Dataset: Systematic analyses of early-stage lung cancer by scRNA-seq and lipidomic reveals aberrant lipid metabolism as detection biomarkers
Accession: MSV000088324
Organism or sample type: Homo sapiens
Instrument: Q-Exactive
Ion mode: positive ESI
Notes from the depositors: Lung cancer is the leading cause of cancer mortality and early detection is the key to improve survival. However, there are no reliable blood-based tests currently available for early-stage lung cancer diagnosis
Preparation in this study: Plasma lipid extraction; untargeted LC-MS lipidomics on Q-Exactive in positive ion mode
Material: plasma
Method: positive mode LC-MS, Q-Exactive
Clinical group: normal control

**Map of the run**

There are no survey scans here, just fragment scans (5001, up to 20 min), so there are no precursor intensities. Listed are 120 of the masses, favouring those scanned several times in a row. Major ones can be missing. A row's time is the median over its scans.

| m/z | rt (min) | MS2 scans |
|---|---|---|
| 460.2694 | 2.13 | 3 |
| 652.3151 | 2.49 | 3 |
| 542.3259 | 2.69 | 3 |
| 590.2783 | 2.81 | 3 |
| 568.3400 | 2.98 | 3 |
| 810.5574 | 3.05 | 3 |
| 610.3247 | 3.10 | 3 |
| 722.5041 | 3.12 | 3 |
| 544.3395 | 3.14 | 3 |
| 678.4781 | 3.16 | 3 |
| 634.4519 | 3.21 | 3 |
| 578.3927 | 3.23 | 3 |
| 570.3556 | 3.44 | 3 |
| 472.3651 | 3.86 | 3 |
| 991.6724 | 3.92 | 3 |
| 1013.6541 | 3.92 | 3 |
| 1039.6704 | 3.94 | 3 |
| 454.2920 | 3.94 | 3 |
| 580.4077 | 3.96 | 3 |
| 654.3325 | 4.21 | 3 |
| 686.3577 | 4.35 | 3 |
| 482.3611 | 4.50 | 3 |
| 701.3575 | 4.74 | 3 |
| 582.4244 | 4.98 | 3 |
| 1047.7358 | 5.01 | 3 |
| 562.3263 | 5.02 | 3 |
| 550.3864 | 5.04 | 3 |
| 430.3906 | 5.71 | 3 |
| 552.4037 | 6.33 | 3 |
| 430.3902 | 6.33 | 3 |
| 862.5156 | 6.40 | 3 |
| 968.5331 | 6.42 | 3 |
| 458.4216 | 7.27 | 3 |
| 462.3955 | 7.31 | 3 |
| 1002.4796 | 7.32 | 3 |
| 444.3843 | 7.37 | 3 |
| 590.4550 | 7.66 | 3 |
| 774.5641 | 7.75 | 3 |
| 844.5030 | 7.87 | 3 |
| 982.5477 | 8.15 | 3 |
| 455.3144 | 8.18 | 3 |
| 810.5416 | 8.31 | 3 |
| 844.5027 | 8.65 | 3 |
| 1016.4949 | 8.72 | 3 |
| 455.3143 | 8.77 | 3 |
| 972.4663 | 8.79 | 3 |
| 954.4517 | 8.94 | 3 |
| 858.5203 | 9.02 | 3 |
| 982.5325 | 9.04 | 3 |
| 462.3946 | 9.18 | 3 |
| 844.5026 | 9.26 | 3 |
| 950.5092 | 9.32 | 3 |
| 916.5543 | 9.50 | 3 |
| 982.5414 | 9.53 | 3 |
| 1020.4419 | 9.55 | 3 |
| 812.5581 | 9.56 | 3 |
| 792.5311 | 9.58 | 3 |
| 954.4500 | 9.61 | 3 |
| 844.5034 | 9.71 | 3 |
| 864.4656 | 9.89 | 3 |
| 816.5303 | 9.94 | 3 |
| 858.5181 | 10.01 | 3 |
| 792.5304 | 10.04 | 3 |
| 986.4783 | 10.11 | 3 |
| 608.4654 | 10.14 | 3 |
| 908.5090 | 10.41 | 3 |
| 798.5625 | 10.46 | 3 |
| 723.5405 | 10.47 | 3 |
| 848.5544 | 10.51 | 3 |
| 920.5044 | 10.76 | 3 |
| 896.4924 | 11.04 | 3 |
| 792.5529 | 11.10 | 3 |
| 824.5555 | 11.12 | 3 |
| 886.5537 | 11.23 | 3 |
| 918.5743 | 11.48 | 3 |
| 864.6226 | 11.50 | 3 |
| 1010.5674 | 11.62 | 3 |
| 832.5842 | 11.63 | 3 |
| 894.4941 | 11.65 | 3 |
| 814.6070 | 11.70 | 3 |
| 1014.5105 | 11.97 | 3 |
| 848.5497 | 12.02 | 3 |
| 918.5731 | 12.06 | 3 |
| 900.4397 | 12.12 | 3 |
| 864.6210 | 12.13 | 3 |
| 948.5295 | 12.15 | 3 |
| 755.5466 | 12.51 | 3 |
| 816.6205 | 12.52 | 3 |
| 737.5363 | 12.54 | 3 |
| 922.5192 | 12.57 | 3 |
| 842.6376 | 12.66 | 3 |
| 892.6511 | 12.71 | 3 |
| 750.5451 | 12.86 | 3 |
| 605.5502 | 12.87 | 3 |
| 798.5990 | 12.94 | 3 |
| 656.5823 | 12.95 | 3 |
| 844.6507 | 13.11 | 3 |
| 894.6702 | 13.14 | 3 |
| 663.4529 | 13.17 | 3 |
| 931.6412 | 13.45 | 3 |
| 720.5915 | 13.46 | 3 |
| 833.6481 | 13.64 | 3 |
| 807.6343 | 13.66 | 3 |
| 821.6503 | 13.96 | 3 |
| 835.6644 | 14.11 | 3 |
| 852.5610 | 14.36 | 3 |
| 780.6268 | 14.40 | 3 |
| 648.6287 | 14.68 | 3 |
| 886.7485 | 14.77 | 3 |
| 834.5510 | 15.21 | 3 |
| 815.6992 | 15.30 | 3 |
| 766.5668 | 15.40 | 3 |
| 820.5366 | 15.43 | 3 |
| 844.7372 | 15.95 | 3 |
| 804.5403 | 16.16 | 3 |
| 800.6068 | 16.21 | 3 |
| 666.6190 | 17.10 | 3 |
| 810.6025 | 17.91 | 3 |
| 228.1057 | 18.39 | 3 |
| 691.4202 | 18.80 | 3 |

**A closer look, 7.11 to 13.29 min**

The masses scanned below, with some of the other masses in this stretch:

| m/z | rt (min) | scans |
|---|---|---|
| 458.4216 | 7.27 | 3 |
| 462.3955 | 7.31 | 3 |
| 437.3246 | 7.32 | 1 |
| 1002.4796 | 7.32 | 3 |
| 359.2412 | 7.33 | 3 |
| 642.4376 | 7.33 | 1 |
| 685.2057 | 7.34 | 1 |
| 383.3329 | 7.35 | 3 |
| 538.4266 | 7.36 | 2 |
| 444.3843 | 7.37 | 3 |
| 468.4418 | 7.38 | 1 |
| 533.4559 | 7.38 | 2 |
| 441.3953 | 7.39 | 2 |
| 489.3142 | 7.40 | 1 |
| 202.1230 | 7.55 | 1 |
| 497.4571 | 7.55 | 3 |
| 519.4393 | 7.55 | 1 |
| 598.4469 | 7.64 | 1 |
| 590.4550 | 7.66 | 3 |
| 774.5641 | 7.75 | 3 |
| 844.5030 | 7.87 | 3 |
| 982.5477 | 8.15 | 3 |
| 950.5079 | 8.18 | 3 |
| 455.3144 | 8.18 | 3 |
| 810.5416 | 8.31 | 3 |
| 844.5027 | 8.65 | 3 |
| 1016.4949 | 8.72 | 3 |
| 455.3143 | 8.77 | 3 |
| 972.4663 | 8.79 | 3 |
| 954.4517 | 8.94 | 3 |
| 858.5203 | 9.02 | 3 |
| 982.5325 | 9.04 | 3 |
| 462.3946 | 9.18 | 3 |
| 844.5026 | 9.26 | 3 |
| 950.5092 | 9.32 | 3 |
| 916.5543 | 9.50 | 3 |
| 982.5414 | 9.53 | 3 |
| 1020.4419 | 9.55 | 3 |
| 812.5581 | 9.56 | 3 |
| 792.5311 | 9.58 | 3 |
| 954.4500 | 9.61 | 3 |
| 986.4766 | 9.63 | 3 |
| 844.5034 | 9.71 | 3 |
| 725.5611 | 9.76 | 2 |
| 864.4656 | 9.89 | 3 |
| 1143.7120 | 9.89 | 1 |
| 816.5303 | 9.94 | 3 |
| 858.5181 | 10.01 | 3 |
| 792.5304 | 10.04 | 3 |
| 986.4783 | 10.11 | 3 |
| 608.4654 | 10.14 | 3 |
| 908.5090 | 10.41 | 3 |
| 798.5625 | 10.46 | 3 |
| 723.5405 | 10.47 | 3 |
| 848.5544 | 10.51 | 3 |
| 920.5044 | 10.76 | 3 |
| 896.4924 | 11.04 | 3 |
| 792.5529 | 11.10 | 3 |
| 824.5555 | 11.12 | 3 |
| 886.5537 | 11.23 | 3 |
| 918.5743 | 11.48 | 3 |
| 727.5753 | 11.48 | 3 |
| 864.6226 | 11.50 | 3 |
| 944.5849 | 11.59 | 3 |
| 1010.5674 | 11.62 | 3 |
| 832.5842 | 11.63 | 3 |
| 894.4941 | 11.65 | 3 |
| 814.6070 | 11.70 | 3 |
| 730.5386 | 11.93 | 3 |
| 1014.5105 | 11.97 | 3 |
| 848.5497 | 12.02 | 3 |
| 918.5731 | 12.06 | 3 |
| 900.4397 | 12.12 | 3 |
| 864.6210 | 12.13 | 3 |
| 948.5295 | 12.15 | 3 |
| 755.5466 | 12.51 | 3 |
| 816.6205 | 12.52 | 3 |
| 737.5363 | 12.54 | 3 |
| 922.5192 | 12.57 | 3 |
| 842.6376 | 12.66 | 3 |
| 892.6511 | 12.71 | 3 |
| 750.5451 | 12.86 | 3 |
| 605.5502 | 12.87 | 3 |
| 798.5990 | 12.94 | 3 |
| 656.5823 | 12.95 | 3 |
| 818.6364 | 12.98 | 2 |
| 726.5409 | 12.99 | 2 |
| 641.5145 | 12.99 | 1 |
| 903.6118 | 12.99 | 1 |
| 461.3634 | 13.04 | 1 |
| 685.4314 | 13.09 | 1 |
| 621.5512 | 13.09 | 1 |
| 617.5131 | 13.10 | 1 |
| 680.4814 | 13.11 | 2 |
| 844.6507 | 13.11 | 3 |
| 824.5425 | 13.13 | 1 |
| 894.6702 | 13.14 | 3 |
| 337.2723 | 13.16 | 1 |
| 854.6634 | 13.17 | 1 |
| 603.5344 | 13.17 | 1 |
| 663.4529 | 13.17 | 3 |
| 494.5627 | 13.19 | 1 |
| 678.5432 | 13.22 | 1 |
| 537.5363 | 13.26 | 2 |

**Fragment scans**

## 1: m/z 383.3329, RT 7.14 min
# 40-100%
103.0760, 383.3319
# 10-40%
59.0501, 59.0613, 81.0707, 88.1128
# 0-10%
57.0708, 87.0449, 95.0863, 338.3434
Best ion formula, uncertain: C27H43O+. This spectrum alone may not be enough to confirm it.

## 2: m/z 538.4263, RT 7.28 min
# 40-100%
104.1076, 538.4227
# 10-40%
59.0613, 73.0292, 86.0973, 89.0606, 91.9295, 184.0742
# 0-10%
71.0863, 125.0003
A weak lead: LPC O-20:0, C28H60NO6P, [M+H]+. Estimated probability 0.61.
Assigned peaks:
- 71.0863: C5H11+
- 73.0292: C3H5O2+
- 86.0973: C5H12N+
- 104.1076: C5H14NO+
- 125.0003: C2H6O4P+
- 538.4227: C28H61NO6P+ precursor

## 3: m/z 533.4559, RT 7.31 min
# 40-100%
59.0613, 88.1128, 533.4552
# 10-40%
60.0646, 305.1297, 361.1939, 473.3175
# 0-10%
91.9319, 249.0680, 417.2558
The ion is C32H62NaO4+. Another ion of the same compound would help confirm this. Much of the strong signal is not assigned to this ion.

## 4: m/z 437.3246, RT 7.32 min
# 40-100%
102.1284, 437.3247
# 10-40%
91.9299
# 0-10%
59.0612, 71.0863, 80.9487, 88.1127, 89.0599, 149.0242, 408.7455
Fragments with one fitting formula: 102.1284 C6H16N+, 88.1127 C5H14N+.

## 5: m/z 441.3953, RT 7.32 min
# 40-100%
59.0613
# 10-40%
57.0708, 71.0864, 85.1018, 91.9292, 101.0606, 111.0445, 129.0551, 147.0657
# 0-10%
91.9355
Likely formula C27H52O4 ([M+H]+, ion C27H53O4+). Estimated probability 0.89. Class: Fatty Acyls.
Assigned peaks:
- 57.0708: C4H9+
- 71.0864: C5H11+
- 85.1018: C6H13+
- 101.0606: C5H9O2+
- 111.0445: C6H7O2+
- 129.0551: C6H9O3+
- 147.0657: C6H11O4+
Structure candidates for C27H52O4 [M+H]+, most likely first:
- 0.14 CCCCCCCCCCCCCOC(=O)CCCCC(=O)OCCCCCCCC (in silico)
- 0.86 other

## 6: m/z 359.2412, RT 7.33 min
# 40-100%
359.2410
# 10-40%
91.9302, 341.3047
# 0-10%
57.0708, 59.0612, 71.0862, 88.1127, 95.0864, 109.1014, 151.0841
The ion is C17H36NaO6+. Another ion of the same compound would help confirm this.

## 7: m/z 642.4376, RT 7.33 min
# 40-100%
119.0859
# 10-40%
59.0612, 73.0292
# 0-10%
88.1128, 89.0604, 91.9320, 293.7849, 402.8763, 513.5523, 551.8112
Fragments with one fitting formula: 119.0859 C9H11+, 73.0292 C3H5O2+, 59.0612 C2H7N2+.

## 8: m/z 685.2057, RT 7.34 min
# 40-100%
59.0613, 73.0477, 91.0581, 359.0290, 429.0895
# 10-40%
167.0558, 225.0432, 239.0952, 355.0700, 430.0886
Reads as siloxane background ion. Estimated probability 0.95.

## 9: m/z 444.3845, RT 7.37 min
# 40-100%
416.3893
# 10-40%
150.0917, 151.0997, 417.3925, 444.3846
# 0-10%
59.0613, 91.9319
Best ion formula, uncertain: C29H50NO2+. Another ion of the same compound would help confirm this. Estimated probability 0.86.
Assigned peaks:
- 150.0917: C9H12NO+
- 151.0997: C9H13NO+•
- 416.3893: C28H50NO+ loss of CO
- 444.3846: C29H50NO2+ precursor

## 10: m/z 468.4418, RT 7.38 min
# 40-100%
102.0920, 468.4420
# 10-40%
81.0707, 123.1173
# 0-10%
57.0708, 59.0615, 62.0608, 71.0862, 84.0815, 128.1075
Tentative formulas, best first: C29H58NO3+ 0.80. If right, neutral C29H57NO3, [M+H]+. If C29H58NO3+: assigned product ions: 128.1075 C7H14NO+, 123.1173 C9H15+, 102.0920 C5H12NO+, 84.0815 C5H10N+, 81.0707 C6H9+, 71.0862 C5H11+, 62.0608 C2H8NO+, 57.0708 C4H9+. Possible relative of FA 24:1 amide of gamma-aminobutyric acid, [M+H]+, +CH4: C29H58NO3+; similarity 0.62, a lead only.

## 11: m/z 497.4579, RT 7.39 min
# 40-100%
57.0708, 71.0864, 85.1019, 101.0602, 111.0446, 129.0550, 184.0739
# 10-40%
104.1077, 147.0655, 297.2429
Fragments with one fitting formula: 104.1077 C5H14NO+, 85.1019 C6H13+, 71.0864 C5H11+, 57.0708 C4H9+.

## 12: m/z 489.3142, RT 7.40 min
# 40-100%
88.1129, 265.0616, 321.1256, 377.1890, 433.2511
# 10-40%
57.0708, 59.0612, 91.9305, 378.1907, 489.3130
Likely formula C29H45O4P ([M+H]+, ion C29H46O4P+). Estimated probability 0.89. Class: Organic phosphoric acids and derivatives. This scan alone may not settle the call.
Assigned peaks:
- 57.0708: C4H9+
- 321.1256: C17H22O4P+
- 377.1890: C21H30O4P+
- 433.2511: C25H38O4P+ loss of C4H8
- 489.3130: C29H46O4P+ precursor

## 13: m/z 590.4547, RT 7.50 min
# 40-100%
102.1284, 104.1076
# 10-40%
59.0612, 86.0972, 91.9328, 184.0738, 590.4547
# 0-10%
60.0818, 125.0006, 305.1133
Likely the lipid LPC O-24:2 (C32H64NO6P, [M+H]+). Estimated probability 0.81.
Assigned peaks:
- 60.0818: C3H10N+
- 86.0972: C5H12N+
- 102.1284: C6H16N+
- 104.1076: C5H14NO+
- 125.0006: C2H6O4P+
- 590.4547: C32H65NO6P+ precursor

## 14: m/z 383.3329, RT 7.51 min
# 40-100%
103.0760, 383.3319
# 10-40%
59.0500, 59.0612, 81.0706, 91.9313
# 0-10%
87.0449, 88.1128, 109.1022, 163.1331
Fragments with one fitting formula: 163.1331 C8H19O3+, 109.1022 C8H13+, 88.1128 C5H14N+, 87.0449 C4H7O2+, 81.0706 C6H9+, 59.0612 C2H7N2+, 59.0500 C3H7O+.

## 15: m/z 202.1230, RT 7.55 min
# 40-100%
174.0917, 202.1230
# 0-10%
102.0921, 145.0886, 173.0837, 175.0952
Tentatively 6-ethoxy-2,4-dimethylquinoline, CCOc1ccc2nc(C)cc(C)c2c1 (C13H15NO, [M+H]+). Estimated probability 0.67.
Assigned peaks:
- 174.0917: C11H12NO+ loss of C2H4
- 202.1230: C13H16NO+ precursor
Structure candidates for C13H15NO [M+H]+, most likely first:
- 0.67 6-ethoxy-2,4-dimethylquinoline, CCOc1ccc2nc(C)cc(C)c2c1
- 0.33 other

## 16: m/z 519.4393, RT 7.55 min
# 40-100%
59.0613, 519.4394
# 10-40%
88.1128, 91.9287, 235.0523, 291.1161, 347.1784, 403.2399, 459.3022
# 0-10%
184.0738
The ion is C31H60NaO4+. Another ion of the same compound would help confirm this. Much of the strong signal is not assigned to this ion.

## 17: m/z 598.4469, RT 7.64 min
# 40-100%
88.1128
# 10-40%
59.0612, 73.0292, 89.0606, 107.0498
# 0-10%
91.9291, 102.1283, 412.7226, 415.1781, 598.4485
Fragments with one fitting formula: 102.1283 C6H16N+, 89.0606 C4H9O2+, 88.1128 C5H14N+, 73.0292 C3H5O2+, 59.0612 C2H7N2+.

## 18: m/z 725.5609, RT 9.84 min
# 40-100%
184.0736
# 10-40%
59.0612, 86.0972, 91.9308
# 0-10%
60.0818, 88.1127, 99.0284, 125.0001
Likely the lipid SM 36:4;O2 (C41H77N2O6P, [M+H]+). Estimated probability 0.87.
Assigned peaks:
- 59.0612: C2H7N2+
- 86.0972: C5H12N+
- 88.1127: C5H14N+

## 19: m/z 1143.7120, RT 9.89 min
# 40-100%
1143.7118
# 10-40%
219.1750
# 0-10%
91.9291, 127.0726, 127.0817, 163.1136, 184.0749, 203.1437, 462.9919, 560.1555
Fragments with one fitting formula: 163.1136 C11H15O+.

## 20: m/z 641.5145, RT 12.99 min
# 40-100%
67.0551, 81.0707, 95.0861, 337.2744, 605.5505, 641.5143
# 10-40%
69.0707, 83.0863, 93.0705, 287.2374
Likely formula C41H68O5 ([M+H]+, ion C41H69O5+). Estimated probability 0.96. Class: Glycerolipids.
Assigned peaks:
- 67.0551: C5H7+
- 69.0707: C5H9+
- 81.0707: C6H9+
- 83.0863: C6H11+
- 93.0705: C7H9+
- 95.0861: C7H11+
- 287.2374: C20H31O+
- 337.2744: C21H37O3+
- 641.5143: C41H69O5+ precursor

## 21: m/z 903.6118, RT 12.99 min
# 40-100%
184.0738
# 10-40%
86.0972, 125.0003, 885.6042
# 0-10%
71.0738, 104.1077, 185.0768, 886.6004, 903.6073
Losses from the precursor: H2O to 885.6042. Fragments with one fitting formula: 104.1077 C5H14NO+, 86.0972 C5H12N+.

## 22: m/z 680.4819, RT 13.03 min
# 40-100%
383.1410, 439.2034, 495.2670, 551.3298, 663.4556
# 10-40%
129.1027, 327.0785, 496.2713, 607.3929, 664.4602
[M+NH4]+ of C42H63O4P, probably Tris(2,4-di-tert-butylphenyl)phosphate, CC(C)(C)c1ccc(OP(=O)(Oc2ccc(C(C)(C)C)cc2C(C)(C)C)Oc2ccc(C(C)(C)C)cc2C(C)(C)C)c(C(C)(C)C)c1. Estimated probability 0.84. Class: Organic phosphoric acids and derivatives.
Assigned peaks:
- 327.0785: C18H16O4P+
- 383.1410: C22H24O4P+
- 439.2034: C26H32O4P+
- 495.2670: C30H40O4P+
- 551.3298: C34H48O4P+
- 607.3929: C38H56O4P+ loss of C4H11N
- 663.4556: C42H64O4P+ loss of NH3
Structure candidates for C42H63O4P [M+NH4]+, most likely first:
- 0.84 Tris(2,4-di-tert-butylphenyl)phosphate, CC(C)(C)c1ccc(OP(=O)(Oc2ccc(C(C)(C)C)cc2C(C)(C)C)Oc2ccc(C(C)(C)C)cc2C(C)(C)C)c(C(C)(C)C)c1
- 0.16 other

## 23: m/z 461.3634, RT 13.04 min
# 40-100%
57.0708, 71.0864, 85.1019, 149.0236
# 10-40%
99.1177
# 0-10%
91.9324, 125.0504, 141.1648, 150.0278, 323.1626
[M+H]+ of C29H48O4; a weak lead is CC(C)CCCCCCCCOC(=O)c1ccccc1C(=O)OCCCCCCCC(C)C or something close to it. Estimated probability 0.51. Class: Benzene and substituted derivatives.
Assigned peaks:
- 57.0708: C4H9+
- 71.0864: C5H11+
- 85.1019: C6H13+
- 99.1177: C7H15+
- 149.0236: C8H5O3+
Structure candidates for C29H48O4 [M+H]+, most likely first:
- 0.11 CC(C)CCCCCCCCOC(=O)c1ccccc1C(=O)OCCCCCCCC(C)C
- 0.08 1-O-decyl 2-O-undecyl benzene-1,2-dicarboxylate, CCCCCCCCCCCOC(=O)c1ccccc1C(=O)OCCCCCCCCCC
- 0.05 CC(C)CCCCCCCCCCOC(=O)c1ccccc1C(=O)OCCCCCC(C)C
- 0.04 1-O-decyl 2-O-(9-methyldecyl) benzene-1,2-dicarboxylate, CCCCCCCCCCOC(=O)c1ccccc1C(=O)OCCCCCCCCC(C)C
- 0.03 2-O-(8-methylnonyl) 1-O-undecyl benzene-1,2-dicarboxylate, CCCCCCCCCCCOC(=O)c1ccccc1C(=O)OCCCCCCCC(C)C
- 0.69 other

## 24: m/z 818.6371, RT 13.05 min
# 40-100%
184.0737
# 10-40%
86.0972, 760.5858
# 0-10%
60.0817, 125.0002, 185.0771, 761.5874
Best ion formula, uncertain: C47H90NNaO6P+. Another ion of the same compound would help confirm this. Estimated probability 0.66.
Assigned peaks:
- 86.0972: C5H12N+

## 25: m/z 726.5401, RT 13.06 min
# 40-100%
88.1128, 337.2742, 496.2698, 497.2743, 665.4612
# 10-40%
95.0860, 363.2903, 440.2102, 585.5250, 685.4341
A weak lead: PE O-36:4, C41H76NO7P, [M+H]+. This scan alone may not settle the call. Estimated probability 0.67.
Assigned peaks:
- 88.1128: C5H14N+
- 95.0860: C7H11+
- 337.2742: C21H37O3+
- 363.2903: C23H39O3+
- 585.5250: C39H69O3+

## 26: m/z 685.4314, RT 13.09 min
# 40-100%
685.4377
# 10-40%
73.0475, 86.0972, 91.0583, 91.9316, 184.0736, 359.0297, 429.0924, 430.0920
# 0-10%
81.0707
Elutes with scan 22, and together they fit one molecule, C42H63O4P, as [M+NH4]+ there and [M+Na]+ here. From this scan alone: Reads as siloxane background ion. Estimated probability 0.95.

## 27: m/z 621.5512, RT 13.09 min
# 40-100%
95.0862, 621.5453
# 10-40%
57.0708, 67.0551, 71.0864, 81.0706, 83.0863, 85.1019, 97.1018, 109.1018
Best ion formula, uncertain: C39H73O5+.
Assigned peaks:
- 57.0708: C4H9+
- 67.0551: C5H7+
- 71.0864: C5H11+
- 81.0706: C6H9+
- 83.0863: C6H11+
- 85.1019: C6H13+
- 95.0862: C7H11+
- 97.1018: C7H13+
- 109.1018: C8H13+
- 621.5453: C39H73O5+ precursor

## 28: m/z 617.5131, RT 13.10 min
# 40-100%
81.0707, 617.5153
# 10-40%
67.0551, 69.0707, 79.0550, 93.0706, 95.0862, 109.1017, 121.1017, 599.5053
Best ion formula, uncertain: C39H69O5+. Estimated probability 0.70.
Assigned peaks:
- 67.0551: C5H7+
- 69.0707: C5H9+
- 79.0550: C6H7+
- 81.0707: C6H9+
- 93.0706: C7H9+
- 95.0862: C7H11+
- 109.1017: C8H13+
- 121.1017: C9H13+
- 599.5053: C39H67O4+ loss of H2O
- 617.5153: C39H69O5+ precursor

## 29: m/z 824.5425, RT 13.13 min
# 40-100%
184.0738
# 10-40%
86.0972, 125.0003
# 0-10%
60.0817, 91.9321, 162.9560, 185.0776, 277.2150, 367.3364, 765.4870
Best ion formula, uncertain: C45H79NO10P+.
Assigned peaks:
- 60.0817: C3H10N+
- 86.0972: C5H12N+
- 125.0003: C2H6O4P+

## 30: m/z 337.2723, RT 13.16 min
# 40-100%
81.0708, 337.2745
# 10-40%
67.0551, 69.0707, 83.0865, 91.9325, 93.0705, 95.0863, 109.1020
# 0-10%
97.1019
A weak lead: MG 18:2, C21H38O4, [M+H-H2O]+. Estimated probability 0.70.
Assigned peaks:
- 67.0551: C5H7+
- 69.0707: C5H9+
- 81.0708: C6H9+
- 83.0865: C6H11+
- 93.0705: C7H9+
- 95.0863: C7H11+
- 97.1019: C7H13+
- 109.1020: C8H13+
- 337.2745: C21H37O3+ precursor

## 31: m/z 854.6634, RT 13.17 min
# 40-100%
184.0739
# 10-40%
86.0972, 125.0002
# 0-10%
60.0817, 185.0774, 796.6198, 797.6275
Best ion formula, uncertain: C49H93NO8P+. Estimated probability 0.85.
Assigned peaks:
- 86.0972: C5H12N+
- 125.0002: C2H6O4P+

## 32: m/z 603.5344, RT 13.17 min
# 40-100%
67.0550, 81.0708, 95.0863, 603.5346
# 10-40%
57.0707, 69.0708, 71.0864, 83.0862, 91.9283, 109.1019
Best ion formula, uncertain: C39H71O4+.
Assigned peaks:
- 57.0707: C4H9+
- 67.0550: C5H7+
- 69.0708: C5H9+
- 71.0864: C5H11+
- 81.0708: C6H9+
- 83.0862: C6H11+
- 95.0863: C7H11+
- 109.1019: C8H13+
- 603.5346: C39H71O4+ precursor

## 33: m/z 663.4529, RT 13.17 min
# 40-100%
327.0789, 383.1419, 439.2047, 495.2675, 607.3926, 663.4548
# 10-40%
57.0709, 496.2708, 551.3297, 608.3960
Elutes with scan 22, and together they fit one molecule, C42H63O4P, as [M+NH4]+ there and [M+H]+ here. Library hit: Tris(2,4-di-tert-butylphenyl)phosphate; C42H63O4P; [M+H]+; CC(C)(C)c1ccc(OP(=O)(Oc2ccc(C(C)(C)C)cc2C(C)(C)C)Oc2ccc(C(C)(C)C)cc2C(C)(C)C)c(C(C)(C)C)c1. Stereochemistry is not determined. Compound class: Organic acids and derivatives / Organic phosphoric acids and derivatives.
Assigned peaks:
- 327.0789: C18H16O4P+
- 383.1419: C22H24O4P+
- 439.2047: C26H32O4P+
- 495.2675: C30H40O4P+
- 551.3297: C34H48O4P+
- 607.3926: C38H56O4P+ loss of C4H8
- 663.4548: C42H64O4P+ precursor

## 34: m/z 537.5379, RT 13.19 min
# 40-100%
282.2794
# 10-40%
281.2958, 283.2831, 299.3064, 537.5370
[M+H]+ of C34H68N2O2; a weak lead is N-[2-(hexadecanoylamino)ethyl]hexadecanamide, CCCCCCCCCCCCCCCC(=O)NCCNC(=O)CCCCCCCCCCCCCCC or something close to it. Estimated probability 0.68. Class: Fatty Acyls.
Assigned peaks:
- 281.2958: C18H37N2+
- 282.2794: C18H36NO+
- 299.3064: C18H39N2O+
- 537.5370: C34H69N2O2+ precursor

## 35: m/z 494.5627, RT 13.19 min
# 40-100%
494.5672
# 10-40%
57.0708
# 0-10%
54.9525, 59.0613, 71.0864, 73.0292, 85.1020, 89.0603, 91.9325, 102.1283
Fragments with one fitting formula: 102.1283 C6H16N+, 89.0603 C4H9O2+, 85.1020 C6H13+, 73.0292 C3H5O2+, 71.0864 C5H11+, 59.0613 C2H7N2+, 57.0708 C4H9+. Tentative formulas, best first: C34H72N+ 0.33.

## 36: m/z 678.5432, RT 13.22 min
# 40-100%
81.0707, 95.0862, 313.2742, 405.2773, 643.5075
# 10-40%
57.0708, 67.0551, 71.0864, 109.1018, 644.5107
Losses from the precursor: H2O + NH3 to 643.5075. Fragments with one fitting formula: 109.1018 C8H13+, 95.0862 C7H11+, 81.0707 C6H9+, 71.0864 C5H11+, 67.0551 C5H7+, 57.0708 C4H9+.

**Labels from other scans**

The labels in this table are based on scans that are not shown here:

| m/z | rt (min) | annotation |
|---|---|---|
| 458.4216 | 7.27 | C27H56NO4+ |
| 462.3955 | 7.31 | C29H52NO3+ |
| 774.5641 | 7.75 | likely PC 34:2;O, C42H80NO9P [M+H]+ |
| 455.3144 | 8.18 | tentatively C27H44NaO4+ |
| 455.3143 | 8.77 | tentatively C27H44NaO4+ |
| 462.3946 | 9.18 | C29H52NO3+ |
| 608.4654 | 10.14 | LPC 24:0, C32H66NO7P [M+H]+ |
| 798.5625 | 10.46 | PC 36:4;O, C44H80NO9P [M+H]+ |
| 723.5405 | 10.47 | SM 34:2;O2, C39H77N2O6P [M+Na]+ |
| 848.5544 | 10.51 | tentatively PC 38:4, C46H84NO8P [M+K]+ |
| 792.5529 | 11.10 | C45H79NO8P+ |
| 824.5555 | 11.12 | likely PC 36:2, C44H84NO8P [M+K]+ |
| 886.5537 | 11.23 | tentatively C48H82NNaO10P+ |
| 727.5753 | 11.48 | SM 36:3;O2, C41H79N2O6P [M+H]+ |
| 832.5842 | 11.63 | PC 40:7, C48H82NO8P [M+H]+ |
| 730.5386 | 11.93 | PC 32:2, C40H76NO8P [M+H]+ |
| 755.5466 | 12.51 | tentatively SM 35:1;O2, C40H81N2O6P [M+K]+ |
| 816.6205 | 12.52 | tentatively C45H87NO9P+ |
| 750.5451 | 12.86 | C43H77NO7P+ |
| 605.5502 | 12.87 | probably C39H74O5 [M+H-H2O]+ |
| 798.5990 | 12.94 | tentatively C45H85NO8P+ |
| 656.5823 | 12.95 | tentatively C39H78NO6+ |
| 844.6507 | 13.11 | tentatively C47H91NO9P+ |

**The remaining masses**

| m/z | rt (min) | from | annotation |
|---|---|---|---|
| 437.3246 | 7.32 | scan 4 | not assigned |
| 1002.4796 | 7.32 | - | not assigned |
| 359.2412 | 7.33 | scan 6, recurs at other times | probably C17H36NaO6+ (perhaps background, or a peak's tail) |
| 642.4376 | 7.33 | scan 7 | not assigned |
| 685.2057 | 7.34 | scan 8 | probably a siloxane background ion |
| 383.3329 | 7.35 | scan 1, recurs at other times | tentatively C27H43O+ (perhaps background, or a peak's tail) |
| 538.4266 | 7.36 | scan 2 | tentatively LPC O-20:0, C28H60NO6P [M+H]+ |
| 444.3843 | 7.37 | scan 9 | tentatively C29H50NO2+ |
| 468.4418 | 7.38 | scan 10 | not assigned |
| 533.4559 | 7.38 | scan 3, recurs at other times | probably C32H62NaO4+ (the spectrum may be mixed) (perhaps background, or a peak's tail) |
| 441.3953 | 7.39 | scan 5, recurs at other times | probably C27H52O4 [M+H]+ (perhaps background, or a peak's tail) |
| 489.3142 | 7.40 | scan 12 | probably C29H45O4P [M+H]+ |
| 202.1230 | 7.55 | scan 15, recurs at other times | tentatively 6-ethoxy-2,4-dimethylquinoline, C13H15NO [M+H]+ (perhaps background, or a peak's tail) |
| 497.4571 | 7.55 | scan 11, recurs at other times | not assigned (perhaps background, or a peak's tail) |
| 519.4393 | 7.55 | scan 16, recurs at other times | probably C31H60NaO4+ (the spectrum may be mixed) (perhaps background, or a peak's tail) |
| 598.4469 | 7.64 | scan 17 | not assigned |
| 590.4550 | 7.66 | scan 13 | likely LPC O-24:2, C32H64NO6P [M+H]+ |
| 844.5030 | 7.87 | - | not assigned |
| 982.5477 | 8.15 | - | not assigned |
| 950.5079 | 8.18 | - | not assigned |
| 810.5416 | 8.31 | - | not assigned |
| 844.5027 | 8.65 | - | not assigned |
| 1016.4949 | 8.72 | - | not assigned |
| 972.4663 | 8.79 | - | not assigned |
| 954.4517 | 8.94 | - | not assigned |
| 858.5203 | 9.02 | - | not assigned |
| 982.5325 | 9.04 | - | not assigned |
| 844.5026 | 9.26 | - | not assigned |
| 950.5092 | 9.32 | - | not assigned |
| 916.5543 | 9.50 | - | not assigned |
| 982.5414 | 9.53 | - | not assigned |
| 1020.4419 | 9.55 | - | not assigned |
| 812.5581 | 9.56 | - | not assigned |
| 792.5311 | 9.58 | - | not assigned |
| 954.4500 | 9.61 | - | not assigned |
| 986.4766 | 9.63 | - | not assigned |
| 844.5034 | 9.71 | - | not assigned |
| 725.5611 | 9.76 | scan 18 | likely SM 36:4;O2, C41H77N2O6P [M+H]+ |
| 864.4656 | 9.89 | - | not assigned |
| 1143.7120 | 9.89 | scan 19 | not assigned |
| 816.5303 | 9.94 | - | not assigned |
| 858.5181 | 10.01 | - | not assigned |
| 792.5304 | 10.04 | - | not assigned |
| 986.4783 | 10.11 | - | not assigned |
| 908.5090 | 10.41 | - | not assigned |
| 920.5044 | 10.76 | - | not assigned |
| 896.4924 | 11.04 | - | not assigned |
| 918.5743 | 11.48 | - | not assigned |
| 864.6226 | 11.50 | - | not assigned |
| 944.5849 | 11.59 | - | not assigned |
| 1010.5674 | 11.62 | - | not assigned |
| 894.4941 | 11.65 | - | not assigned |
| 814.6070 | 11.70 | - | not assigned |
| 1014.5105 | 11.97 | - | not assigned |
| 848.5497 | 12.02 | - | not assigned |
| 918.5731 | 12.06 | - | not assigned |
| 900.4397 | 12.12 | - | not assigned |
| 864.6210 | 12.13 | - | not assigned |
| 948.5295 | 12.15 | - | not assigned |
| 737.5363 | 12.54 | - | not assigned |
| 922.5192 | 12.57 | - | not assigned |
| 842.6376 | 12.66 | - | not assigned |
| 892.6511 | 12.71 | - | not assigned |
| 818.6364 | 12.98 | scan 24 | tentatively C47H90NNaO6P+ |
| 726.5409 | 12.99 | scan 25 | tentatively PE O-36:4, C41H76NO7P [M+H]+ |
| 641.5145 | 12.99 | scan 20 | probably C41H68O5 [M+H]+ |
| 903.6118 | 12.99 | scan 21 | not assigned |
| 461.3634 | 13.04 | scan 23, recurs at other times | tentatively CC(C)CCCCCCCCOC(=O)c1ccccc1C(=O)OCCCCCCCC(C)C or an isomer, C29H48O4 [M+H]+, usually a lab contaminant (perhaps background, or a peak's tail) |
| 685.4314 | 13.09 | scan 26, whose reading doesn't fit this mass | not assigned |
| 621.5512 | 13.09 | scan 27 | tentatively C39H73O5+ |
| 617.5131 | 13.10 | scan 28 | tentatively C39H69O5+ |
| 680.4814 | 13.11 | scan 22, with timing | probably [M+NH4]+ of the molecule that gives 663.4529 (putatively Tris(2,4-di-tert-butylphenyl)phosphate), usually a lab contaminant |
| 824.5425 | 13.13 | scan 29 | tentatively C45H79NO10P+ |
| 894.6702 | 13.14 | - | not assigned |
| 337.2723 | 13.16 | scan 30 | tentatively MG 18:2, C21H38O4 [M+H-H2O]+ |
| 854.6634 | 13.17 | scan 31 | tentatively C49H93NO8P+ |
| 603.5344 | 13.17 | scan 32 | tentatively C39H71O4+ |
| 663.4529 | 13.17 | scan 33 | putatively Tris(2,4-di-tert-butylphenyl)phosphate, C42H63O4P [M+H]+, usually a lab contaminant |
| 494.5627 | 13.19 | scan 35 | not assigned |
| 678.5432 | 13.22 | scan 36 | not assigned |
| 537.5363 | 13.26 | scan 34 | tentatively N-[2-(hexadecanoylamino)ethyl]hexadecanamide or an isomer, C34H68N2O2 [M+H]+, usually a lab contaminant |

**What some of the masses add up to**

- At 13.17 min, 2 masses probably come from one molecule, putatively Tris(2,4-di-tert-butylphenyl)phosphate (C42H63O4P), usually a lab contaminant: 663.4529 [M+H]+ and 680.4814 [M+NH4]+.